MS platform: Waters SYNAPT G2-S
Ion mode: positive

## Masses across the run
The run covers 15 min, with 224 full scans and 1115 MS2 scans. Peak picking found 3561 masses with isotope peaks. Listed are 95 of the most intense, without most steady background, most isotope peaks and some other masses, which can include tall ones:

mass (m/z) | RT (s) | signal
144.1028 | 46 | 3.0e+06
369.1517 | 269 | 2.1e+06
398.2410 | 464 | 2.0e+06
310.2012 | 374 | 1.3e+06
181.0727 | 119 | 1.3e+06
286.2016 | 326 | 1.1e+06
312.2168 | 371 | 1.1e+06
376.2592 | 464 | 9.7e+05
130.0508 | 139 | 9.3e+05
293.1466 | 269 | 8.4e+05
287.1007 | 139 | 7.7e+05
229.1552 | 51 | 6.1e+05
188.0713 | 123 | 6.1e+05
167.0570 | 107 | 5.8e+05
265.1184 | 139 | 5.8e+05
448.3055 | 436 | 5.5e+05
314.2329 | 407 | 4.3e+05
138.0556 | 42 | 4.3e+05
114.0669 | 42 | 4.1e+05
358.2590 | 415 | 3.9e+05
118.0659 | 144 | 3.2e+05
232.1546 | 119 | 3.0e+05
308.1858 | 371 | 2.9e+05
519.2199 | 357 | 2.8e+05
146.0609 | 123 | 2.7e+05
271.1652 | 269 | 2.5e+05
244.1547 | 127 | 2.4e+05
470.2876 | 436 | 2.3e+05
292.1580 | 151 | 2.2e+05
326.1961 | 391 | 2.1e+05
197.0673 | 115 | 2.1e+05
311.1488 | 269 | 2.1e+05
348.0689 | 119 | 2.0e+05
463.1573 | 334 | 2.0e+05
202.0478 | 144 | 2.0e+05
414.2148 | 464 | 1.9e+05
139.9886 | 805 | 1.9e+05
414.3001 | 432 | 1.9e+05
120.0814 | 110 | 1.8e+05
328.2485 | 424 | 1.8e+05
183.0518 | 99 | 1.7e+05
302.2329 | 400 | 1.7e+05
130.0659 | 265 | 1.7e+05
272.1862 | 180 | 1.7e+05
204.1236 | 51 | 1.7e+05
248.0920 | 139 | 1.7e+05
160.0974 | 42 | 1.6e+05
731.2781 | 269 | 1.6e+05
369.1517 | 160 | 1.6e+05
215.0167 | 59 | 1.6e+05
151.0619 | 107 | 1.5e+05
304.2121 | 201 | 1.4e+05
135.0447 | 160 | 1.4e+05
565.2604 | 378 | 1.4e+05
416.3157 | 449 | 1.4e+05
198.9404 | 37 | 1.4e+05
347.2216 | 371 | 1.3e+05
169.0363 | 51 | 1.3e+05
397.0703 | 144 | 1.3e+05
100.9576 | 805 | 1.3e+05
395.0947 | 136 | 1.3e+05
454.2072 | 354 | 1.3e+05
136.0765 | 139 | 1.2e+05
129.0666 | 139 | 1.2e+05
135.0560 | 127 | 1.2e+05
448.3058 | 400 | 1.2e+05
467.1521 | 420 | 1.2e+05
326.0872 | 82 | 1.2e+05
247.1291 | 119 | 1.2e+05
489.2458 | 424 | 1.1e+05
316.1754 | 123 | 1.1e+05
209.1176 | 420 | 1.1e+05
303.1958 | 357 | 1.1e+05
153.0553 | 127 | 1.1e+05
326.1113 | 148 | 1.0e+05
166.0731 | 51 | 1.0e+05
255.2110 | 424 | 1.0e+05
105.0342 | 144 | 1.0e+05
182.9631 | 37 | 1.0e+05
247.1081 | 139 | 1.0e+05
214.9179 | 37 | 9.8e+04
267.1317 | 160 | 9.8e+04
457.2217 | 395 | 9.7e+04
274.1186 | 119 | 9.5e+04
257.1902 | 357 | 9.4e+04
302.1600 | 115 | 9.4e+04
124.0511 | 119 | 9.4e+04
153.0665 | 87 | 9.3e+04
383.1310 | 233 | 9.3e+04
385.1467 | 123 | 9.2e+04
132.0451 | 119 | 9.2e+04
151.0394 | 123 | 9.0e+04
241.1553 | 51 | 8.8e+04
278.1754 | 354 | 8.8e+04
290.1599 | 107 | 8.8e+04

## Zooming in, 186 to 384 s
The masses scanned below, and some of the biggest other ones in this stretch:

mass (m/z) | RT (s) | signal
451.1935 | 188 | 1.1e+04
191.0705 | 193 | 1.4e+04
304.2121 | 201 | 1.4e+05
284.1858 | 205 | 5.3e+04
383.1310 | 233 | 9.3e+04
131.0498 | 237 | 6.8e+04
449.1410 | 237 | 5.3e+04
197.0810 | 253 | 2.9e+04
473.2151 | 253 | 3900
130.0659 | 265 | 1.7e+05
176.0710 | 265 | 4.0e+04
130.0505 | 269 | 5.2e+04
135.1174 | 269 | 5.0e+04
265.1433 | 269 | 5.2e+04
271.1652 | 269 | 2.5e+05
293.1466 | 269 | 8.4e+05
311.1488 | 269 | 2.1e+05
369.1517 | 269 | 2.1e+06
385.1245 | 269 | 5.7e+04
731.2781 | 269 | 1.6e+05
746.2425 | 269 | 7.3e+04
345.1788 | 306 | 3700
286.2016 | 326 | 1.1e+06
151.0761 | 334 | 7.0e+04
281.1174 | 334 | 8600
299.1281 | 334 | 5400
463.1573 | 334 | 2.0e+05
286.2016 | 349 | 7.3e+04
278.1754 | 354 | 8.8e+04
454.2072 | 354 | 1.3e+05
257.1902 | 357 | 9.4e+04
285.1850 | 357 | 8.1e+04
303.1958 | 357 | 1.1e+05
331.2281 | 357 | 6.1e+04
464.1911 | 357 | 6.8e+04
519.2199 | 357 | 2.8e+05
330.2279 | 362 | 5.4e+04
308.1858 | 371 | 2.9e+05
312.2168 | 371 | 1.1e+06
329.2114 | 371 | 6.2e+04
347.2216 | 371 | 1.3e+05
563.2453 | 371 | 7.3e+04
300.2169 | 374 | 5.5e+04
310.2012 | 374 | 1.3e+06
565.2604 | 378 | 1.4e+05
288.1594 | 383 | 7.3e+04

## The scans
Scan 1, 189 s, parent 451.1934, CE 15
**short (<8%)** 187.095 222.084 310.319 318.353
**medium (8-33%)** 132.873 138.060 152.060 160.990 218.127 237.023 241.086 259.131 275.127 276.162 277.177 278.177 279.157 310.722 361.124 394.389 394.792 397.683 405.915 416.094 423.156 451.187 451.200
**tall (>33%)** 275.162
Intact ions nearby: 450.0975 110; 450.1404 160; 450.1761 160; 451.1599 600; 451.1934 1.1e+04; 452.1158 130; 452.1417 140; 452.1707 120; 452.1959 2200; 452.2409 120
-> Best ion formula, uncertain: C21H32NaO9+. The call may need more than this one scan. Estimated probability 0.75.
Peaks: m/z 361.124 C17H22NaO7+ | m/z 277.177 C15H26NaO3+ | m/z 275.162 C15H24NaO3+ | m/z 187.095 C7H16NaO4+

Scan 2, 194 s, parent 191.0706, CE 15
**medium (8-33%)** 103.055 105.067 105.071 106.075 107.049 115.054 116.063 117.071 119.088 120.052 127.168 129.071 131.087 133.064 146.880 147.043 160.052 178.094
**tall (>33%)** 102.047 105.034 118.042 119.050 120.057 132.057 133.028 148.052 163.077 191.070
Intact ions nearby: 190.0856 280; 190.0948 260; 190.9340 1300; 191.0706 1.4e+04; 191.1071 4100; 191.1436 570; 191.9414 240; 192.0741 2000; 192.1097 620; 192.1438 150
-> Ion formula C11H11O3+; adduct and structure open. Estimated probability 1.00.
Peaks: m/z 191.070 C11H11O3+ precursor | m/z 163.077 C10H11O2+ | m/z 133.064 C9H9O+ | m/z 133.028 C8H5O2+ | m/z 129.071 C10H9+ | m/z 119.050 C8H7O+ | m/z 117.071 C9H9+ | m/z 115.054 C9H7+ | m/z 107.049 C7H7O+ | m/z 105.071 C8H9+ | m/z 105.034 C7H5O+ | m/z 103.055 C8H7+

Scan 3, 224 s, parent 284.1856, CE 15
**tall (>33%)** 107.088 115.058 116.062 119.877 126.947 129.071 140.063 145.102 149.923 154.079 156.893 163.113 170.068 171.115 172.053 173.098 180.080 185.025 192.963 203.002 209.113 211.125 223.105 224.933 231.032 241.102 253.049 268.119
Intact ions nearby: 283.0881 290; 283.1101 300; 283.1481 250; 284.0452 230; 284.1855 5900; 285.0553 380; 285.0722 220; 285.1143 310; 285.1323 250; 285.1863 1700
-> Best ion formula, uncertain: C15H26NO4+. A better scan would help confirm this. Much of the strong signal is not assigned to this ion.

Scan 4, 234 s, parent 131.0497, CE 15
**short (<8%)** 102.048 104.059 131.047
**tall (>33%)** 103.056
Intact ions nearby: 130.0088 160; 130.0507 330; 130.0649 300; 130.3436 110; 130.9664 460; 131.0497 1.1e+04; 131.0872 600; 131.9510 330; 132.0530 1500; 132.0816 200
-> Ion formula C9H7O+; adduct and structure open. Estimated probability 0.99.
Candidates for C9H8O2 [M+H-H2O]+, with the chance of each: Cinnamic acid, O=C(O)C=Cc1ccccc1 0.20 | none of these 0.80
Peaks: m/z 103.056 C8H7+

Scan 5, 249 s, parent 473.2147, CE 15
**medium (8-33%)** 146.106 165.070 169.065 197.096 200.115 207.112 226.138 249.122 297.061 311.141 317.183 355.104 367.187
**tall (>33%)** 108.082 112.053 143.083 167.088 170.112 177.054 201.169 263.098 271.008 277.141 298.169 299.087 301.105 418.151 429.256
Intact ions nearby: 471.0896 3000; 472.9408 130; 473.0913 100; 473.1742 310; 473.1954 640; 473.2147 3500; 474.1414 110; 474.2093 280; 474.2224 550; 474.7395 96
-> By mass alone: 108.082 C7H10N+.

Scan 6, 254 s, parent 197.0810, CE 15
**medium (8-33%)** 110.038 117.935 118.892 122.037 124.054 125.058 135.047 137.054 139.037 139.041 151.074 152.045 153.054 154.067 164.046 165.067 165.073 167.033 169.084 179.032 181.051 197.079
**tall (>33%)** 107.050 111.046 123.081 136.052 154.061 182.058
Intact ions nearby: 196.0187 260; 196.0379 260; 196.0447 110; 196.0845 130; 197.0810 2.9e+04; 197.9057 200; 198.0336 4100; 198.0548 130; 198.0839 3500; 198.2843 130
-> Ion formula C10H13O4+; adduct and structure open. Estimated probability 0.99.
Candidates for C10H12O4 [M+H]+, with the chance of each: p-Benzoquinone, 2,5-dimethoxy-3,6-dimethyl-, COC1=C(C)C(=O)C(OC)=C(C)C1=O 0.10 | 2,6-dimethoxy-3,5-dimethylcyclohexa-2,5-diene-1,4-dione, COC1=C(C)C(=O)C(C)=C(OC)C1=O 0.06 | Aurantiogliocladin, COC1=C(OC)C(=O)C(C)=C(C)C1=O 0.06 | none of these 0.78
Peaks: m/z 197.079 C10H13O4+ precursor | m/z 167.033 C8H7O4+ | m/z 153.054 C8H9O3+ | m/z 123.081 C8H11O+ | m/z 111.046 C6H7O2+ | m/z 107.050 C7H7O+

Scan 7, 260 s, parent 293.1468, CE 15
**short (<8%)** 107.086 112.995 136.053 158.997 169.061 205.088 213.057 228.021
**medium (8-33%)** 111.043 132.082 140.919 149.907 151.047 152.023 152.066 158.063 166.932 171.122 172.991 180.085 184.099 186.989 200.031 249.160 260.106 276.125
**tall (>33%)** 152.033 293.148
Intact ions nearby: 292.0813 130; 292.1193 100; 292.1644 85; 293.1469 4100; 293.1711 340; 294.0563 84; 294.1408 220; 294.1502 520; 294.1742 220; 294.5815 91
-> Best ion formula, uncertain: C13H22N2NaO4+.

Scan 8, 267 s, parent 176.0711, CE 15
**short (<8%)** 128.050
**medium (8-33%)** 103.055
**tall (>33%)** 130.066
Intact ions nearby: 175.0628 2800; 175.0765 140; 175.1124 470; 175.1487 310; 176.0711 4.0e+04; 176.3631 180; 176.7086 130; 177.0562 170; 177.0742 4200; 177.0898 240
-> Ion C10H10NO2+, likely [M+H]+ of C10H9NO2; structure open. Estimated probability 0.95. Likely class: Indoles and derivatives.
Candidates for C10H9NO2 [M+H]+, with the chance of each: Indole-3-acetic acid, O=C(O)Cc1c[nH]c2ccccc12 0.37 | none of these 0.63
Peaks: m/z 130.066 C9H8N+ | m/z 128.050 C9H6N+ | m/z 103.055 C8H7+

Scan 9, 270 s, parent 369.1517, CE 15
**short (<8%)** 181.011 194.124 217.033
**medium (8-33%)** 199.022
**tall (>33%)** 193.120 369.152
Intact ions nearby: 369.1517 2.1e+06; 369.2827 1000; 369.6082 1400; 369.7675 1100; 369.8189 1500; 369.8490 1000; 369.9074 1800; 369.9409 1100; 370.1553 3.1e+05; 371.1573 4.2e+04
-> Ion C16H26NaO8+, likely [M+Na]+ of C16H26O8; structure open. Estimated probability 0.95.
Peaks: m/z 369.152 C16H26NaO8+ precursor | m/z 199.022 C6H8NaO6+ | m/z 193.120 C10H18NaO2+ | m/z 181.011 C6H6NaO5+

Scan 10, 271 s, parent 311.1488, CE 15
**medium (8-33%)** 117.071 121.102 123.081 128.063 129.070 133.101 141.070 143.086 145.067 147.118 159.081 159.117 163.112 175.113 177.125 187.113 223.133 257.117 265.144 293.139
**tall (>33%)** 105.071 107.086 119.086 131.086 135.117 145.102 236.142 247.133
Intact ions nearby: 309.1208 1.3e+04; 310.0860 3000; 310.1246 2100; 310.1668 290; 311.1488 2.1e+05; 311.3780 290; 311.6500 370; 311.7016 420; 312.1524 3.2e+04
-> Ion C16H23O6+, likely [M+H]+ of C16H22O6; structure open. Estimated probability 0.89.
Peaks: m/z 293.139 C16H21O5+ | m/z 265.144 C15H21O4+ | m/z 257.117 C16H17O3+ | m/z 247.133 C15H19O3+ | m/z 223.133 C13H19O3+ | m/z 187.113 C13H15O+ | m/z 175.113 C12H15O+ | m/z 163.112 C11H15O+ | m/z 159.117 C12H15+ | m/z 159.081 C11H11O+ | m/z 147.118 C11H15+ | m/z 145.102 C11H13+ | m/z 143.086 C11H11+ | m/z 141.070 C11H9+ | m/z 135.117 C10H15+ | m/z 133.101 C10H13+ | m/z 131.086 C10H11+ | m/z 129.070 C10H9+ | m/z 123.081 C8H11O+ | m/z 121.102 C9H13+ | m/z 119.086 C9H11+ | m/z 117.071 C9H9+ | m/z 107.086 C8H11+ | m/z 105.071 C8H9+

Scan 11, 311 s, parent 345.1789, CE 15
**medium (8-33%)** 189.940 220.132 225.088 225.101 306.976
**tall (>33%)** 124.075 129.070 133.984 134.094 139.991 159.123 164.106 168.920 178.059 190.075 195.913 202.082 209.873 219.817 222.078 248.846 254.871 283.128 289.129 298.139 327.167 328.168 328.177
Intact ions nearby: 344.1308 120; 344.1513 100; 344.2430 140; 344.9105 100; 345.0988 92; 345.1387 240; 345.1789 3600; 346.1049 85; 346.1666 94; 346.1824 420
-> Neutral losses: H2O to 327.167. By mass alone: 159.123 C6H15N4O+, 129.070 C10H9+.

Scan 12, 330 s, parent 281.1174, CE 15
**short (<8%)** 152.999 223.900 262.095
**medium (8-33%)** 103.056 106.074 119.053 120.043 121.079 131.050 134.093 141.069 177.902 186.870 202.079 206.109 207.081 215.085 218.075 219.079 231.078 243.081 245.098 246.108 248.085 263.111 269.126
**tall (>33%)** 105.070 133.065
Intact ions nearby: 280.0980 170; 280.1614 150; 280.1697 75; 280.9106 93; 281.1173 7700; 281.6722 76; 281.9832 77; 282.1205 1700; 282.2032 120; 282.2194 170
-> Ion formula C18H17O3+; adduct and structure open. Estimated probability 0.94.
Candidates for C18H18O4 [M+H-H2O]+, with the chance of each: Enterolactone, O=C1OCC(Cc2cccc(O)c2)C1Cc1cccc(O)c1 0.25 | none of these 0.75
Peaks: m/z 245.098 C18H13O+ | m/z 215.085 C17H11+ | m/z 207.081 C15H11O+ | m/z 141.069 C11H9+ | m/z 133.065 C9H9O+ | m/z 131.050 C9H7O+ | m/z 105.070 C8H9+

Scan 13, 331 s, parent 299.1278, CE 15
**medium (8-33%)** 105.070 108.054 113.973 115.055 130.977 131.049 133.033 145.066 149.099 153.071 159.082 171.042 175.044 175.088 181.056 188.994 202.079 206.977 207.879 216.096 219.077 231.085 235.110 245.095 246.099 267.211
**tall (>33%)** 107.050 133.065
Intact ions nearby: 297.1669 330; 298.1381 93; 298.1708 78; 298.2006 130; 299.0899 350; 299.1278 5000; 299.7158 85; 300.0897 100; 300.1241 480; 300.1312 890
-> Tentatively Enterolactone, O=C1OCC(Cc2cccc(O)c2)C1Cc1cccc(O)c1 or a related isomer (C18H18O4, [M+H]+). Estimated probability 0.55.
Candidates for C18H18O4 [M+H]+, with the chance of each: Enterolactone, O=C1OCC(Cc2cccc(O)c2)C1Cc1cccc(O)c1 0.09 | 3,4-bis[(4-hydroxyphenyl)methyl]oxolan-2-one, O=C1OCC(Cc2ccc(O)cc2)C1Cc1ccc(O)cc1 0.04 | none of these 0.87
Peaks: m/z 245.095 C18H13O+ | m/z 235.110 C17H15O+ | m/z 159.082 C11H11O+ | m/z 153.071 C12H9+ | m/z 145.066 C10H9O+ | m/z 133.065 C9H9O+ | m/z 131.049 C9H7O+ | m/z 115.055 C9H7+ | m/z 107.050 C7H7O+ | m/z 105.070 C8H9+

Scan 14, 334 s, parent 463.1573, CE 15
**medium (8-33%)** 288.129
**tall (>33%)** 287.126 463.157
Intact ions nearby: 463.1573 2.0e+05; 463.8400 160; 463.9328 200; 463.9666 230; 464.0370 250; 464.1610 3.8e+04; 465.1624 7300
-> Ion C21H28NaO10+, likely [M+Na]+ of C21H28O10; structure open. Estimated probability 0.97.
Candidates for C21H28O10 [M+Na]+, with the chance of each: gamma-CEHC glucuronide, Cc1c(OC2OC(C(=O)O)C(O)C(O)C2O)cc2c(c1C)OC(C)(CCC(=O)O)CC2 0.44 | none of these 0.56
Peaks: m/z 463.157 C21H28NaO10+ precursor | m/z 287.126 C15H20NaO4+

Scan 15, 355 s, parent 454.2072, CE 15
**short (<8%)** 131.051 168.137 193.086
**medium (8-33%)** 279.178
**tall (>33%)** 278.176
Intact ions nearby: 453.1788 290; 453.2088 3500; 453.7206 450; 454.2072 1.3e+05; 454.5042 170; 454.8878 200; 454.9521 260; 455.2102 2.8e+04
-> Ion C22H32NO9+, likely [M+H]+ of C22H31NO9; structure open. Estimated probability 0.96. Likely class: Organooxygen compounds.
Candidates for C22H31NO9 [M+H]+, with the chance of each: O=C(O)C1OC(Oc2cc(CCCCC(=O)N3CCCCC3)ccc2O)C(O)C(O)C1O (in silico) 0.08 | O=C(O)C1OC(Oc2ccc(CCCCC(=O)N3CCCCC3)cc2O)C(O)C(O)C1O (in silico) 0.08 | none of these 0.84
Peaks: m/z 278.176 C16H24NO3+ | m/z 193.086 C11H13O3+ | m/z 168.137 C10H18NO+

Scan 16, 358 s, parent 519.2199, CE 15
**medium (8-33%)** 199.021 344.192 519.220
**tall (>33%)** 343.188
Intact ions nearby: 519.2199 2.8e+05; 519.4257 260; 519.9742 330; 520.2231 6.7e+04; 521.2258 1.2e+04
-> Ion C25H36NaO10+, likely [M+Na]+ of C25H36O10; structure open. Estimated probability 0.93.
Peaks: m/z 519.220 C25H36NaO10+ precursor | m/z 343.188 C19H28NaO4+ | m/z 199.021 C6H8NaO6+

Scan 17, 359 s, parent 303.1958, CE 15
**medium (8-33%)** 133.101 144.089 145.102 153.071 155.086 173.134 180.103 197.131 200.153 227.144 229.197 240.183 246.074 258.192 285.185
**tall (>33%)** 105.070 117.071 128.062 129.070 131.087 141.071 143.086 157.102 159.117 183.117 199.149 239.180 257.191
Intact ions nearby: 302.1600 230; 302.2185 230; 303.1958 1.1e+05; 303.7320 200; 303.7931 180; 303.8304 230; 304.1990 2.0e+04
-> Ion formula C19H27O3+; adduct and structure open. Estimated probability 1.00.
Peaks: m/z 285.185 C19H25O2+ | m/z 257.191 C18H25O+ | m/z 239.180 C18H23+ | m/z 229.197 C17H25+ | m/z 227.144 C16H19O+ | m/z 199.149 C15H19+ | m/z 197.131 C15H17+ | m/z 183.117 C14H15+ | m/z 159.117 C12H15+ | m/z 157.102 C12H13+ | m/z 155.086 C12H11+ | m/z 153.071 C12H9+ | m/z 145.102 C11H13+ | m/z 143.086 C11H11+ | m/z 141.071 C11H9+ | m/z 133.101 C10H13+ | m/z 131.087 C10H11+ | m/z 129.070 C10H9+ | m/z 117.071 C9H9+ | m/z 105.070 C8H9+

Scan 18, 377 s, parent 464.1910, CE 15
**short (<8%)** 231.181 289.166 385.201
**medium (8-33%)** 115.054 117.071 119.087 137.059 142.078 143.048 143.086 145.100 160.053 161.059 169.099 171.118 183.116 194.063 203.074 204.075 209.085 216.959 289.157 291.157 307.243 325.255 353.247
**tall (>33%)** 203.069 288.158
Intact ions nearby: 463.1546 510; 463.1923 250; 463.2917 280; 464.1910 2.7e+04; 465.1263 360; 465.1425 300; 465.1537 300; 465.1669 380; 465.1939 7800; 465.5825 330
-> Ion C23H30NO9+, likely [M+H]+ of C23H29NO9; structure open. Estimated probability 0.90. Likely class: Organooxygen compounds. A better scan would help confirm this.
Candidates for C23H29NO9 [M+H]+, with the chance of each: COc1cc(C=CC=CC(=O)N2CCCCC2)ccc1OC1OC(C(=O)O)C(O)C(O)C1O (in silico) 0.18 | none of these 0.82
Peaks: m/z 291.157 C17H23O4+ | m/z 289.166 C14H25O6+ | m/z 289.157 C21H21O+ | m/z 288.158 C17H22NO3+ | m/z 203.069 C12H11O3+ | m/z 183.116 C14H15+ | m/z 171.118 C13H15+ | m/z 161.059 C10H9O2+ | m/z 145.100 C11H13+ | m/z 143.086 C11H11+ | m/z 137.059 C8H9O2+ | m/z 119.087 C9H11+ | m/z 117.071 C9H9+ | m/z 115.054 C9H7+

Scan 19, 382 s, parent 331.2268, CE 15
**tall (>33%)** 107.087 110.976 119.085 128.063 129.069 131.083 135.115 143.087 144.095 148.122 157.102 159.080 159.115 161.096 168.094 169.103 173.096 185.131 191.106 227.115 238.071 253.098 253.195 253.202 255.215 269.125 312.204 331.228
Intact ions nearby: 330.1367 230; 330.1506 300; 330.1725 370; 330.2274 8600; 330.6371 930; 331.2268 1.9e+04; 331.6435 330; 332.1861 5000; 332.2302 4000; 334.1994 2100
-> Best ion formula, uncertain: C21H31O3+.

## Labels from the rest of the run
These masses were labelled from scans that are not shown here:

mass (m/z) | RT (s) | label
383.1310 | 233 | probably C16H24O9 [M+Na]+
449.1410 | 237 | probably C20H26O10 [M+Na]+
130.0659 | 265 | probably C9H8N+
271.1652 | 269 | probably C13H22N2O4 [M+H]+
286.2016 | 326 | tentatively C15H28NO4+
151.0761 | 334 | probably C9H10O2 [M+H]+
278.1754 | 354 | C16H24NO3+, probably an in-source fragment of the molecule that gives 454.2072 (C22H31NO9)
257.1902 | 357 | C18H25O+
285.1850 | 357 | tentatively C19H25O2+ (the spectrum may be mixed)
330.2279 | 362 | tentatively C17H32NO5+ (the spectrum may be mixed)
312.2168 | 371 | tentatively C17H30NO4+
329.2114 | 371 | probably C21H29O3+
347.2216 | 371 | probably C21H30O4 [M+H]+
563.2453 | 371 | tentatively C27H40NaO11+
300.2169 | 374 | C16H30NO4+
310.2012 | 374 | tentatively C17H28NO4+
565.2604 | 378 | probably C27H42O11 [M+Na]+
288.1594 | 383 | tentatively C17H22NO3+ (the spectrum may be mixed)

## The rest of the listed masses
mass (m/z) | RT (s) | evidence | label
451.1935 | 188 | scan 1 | tentatively C21H32NaO9+
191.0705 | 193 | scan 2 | C11H11O3+
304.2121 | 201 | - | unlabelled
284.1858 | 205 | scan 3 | tentatively C15H26NO4+ (the spectrum may be mixed)
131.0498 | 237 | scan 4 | C9H7O+
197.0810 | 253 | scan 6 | C10H13O4+
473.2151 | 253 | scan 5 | unlabelled
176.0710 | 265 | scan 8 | probably C10H9NO2 [M+H]+
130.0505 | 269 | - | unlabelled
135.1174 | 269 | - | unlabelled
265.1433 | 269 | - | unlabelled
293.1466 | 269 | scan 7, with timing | probably [M+Na]+ of the molecule that gives 271.1652 (C13H22N2O4)
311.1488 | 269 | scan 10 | probably C16H22O6 [M+H]+
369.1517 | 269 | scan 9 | probably C16H26O8 [M+Na]+
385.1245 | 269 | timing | probably [M+K]+ of the molecule that gives 369.1517 (C16H26O8)
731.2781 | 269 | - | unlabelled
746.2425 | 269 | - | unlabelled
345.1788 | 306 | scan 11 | unlabelled
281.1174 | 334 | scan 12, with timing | probably [M+H-H2O]+ of the molecule that gives 299.1281 (tentatively Enterolactone or an isomer)
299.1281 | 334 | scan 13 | tentatively Enterolactone or an isomer, C18H18O4 [M+H]+
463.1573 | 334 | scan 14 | probably C21H28O10 [M+Na]+
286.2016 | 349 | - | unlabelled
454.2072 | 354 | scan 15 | probably C22H31NO9 [M+H]+
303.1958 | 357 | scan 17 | C19H27O3+
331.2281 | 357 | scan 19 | tentatively C21H31O3+
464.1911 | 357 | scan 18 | probably C23H29NO9 [M+H]+
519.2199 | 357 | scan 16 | probably C25H36O10 [M+Na]+
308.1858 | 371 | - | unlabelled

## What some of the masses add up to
- At 269 s, 2 masses probably come from one molecule, C16H26O8: 369.1517 [M+Na]+ and 385.1245 [M+K]+.
- At 269 s, 2 masses probably come from one molecule, C13H22N2O4: 271.1652 [M+H]+ and 293.1466 [M+Na]+.
- At 334 s, 2 masses probably come from one molecule, tentatively Enterolactone or an isomer (C18H18O4): 299.1281 [M+H]+ and 281.1174 [M+H-H2O]+.
- At 354 s, 2 masses probably come from one molecule, C22H31NO9: 454.2072 [M+H]+ and 278.1754 fragment.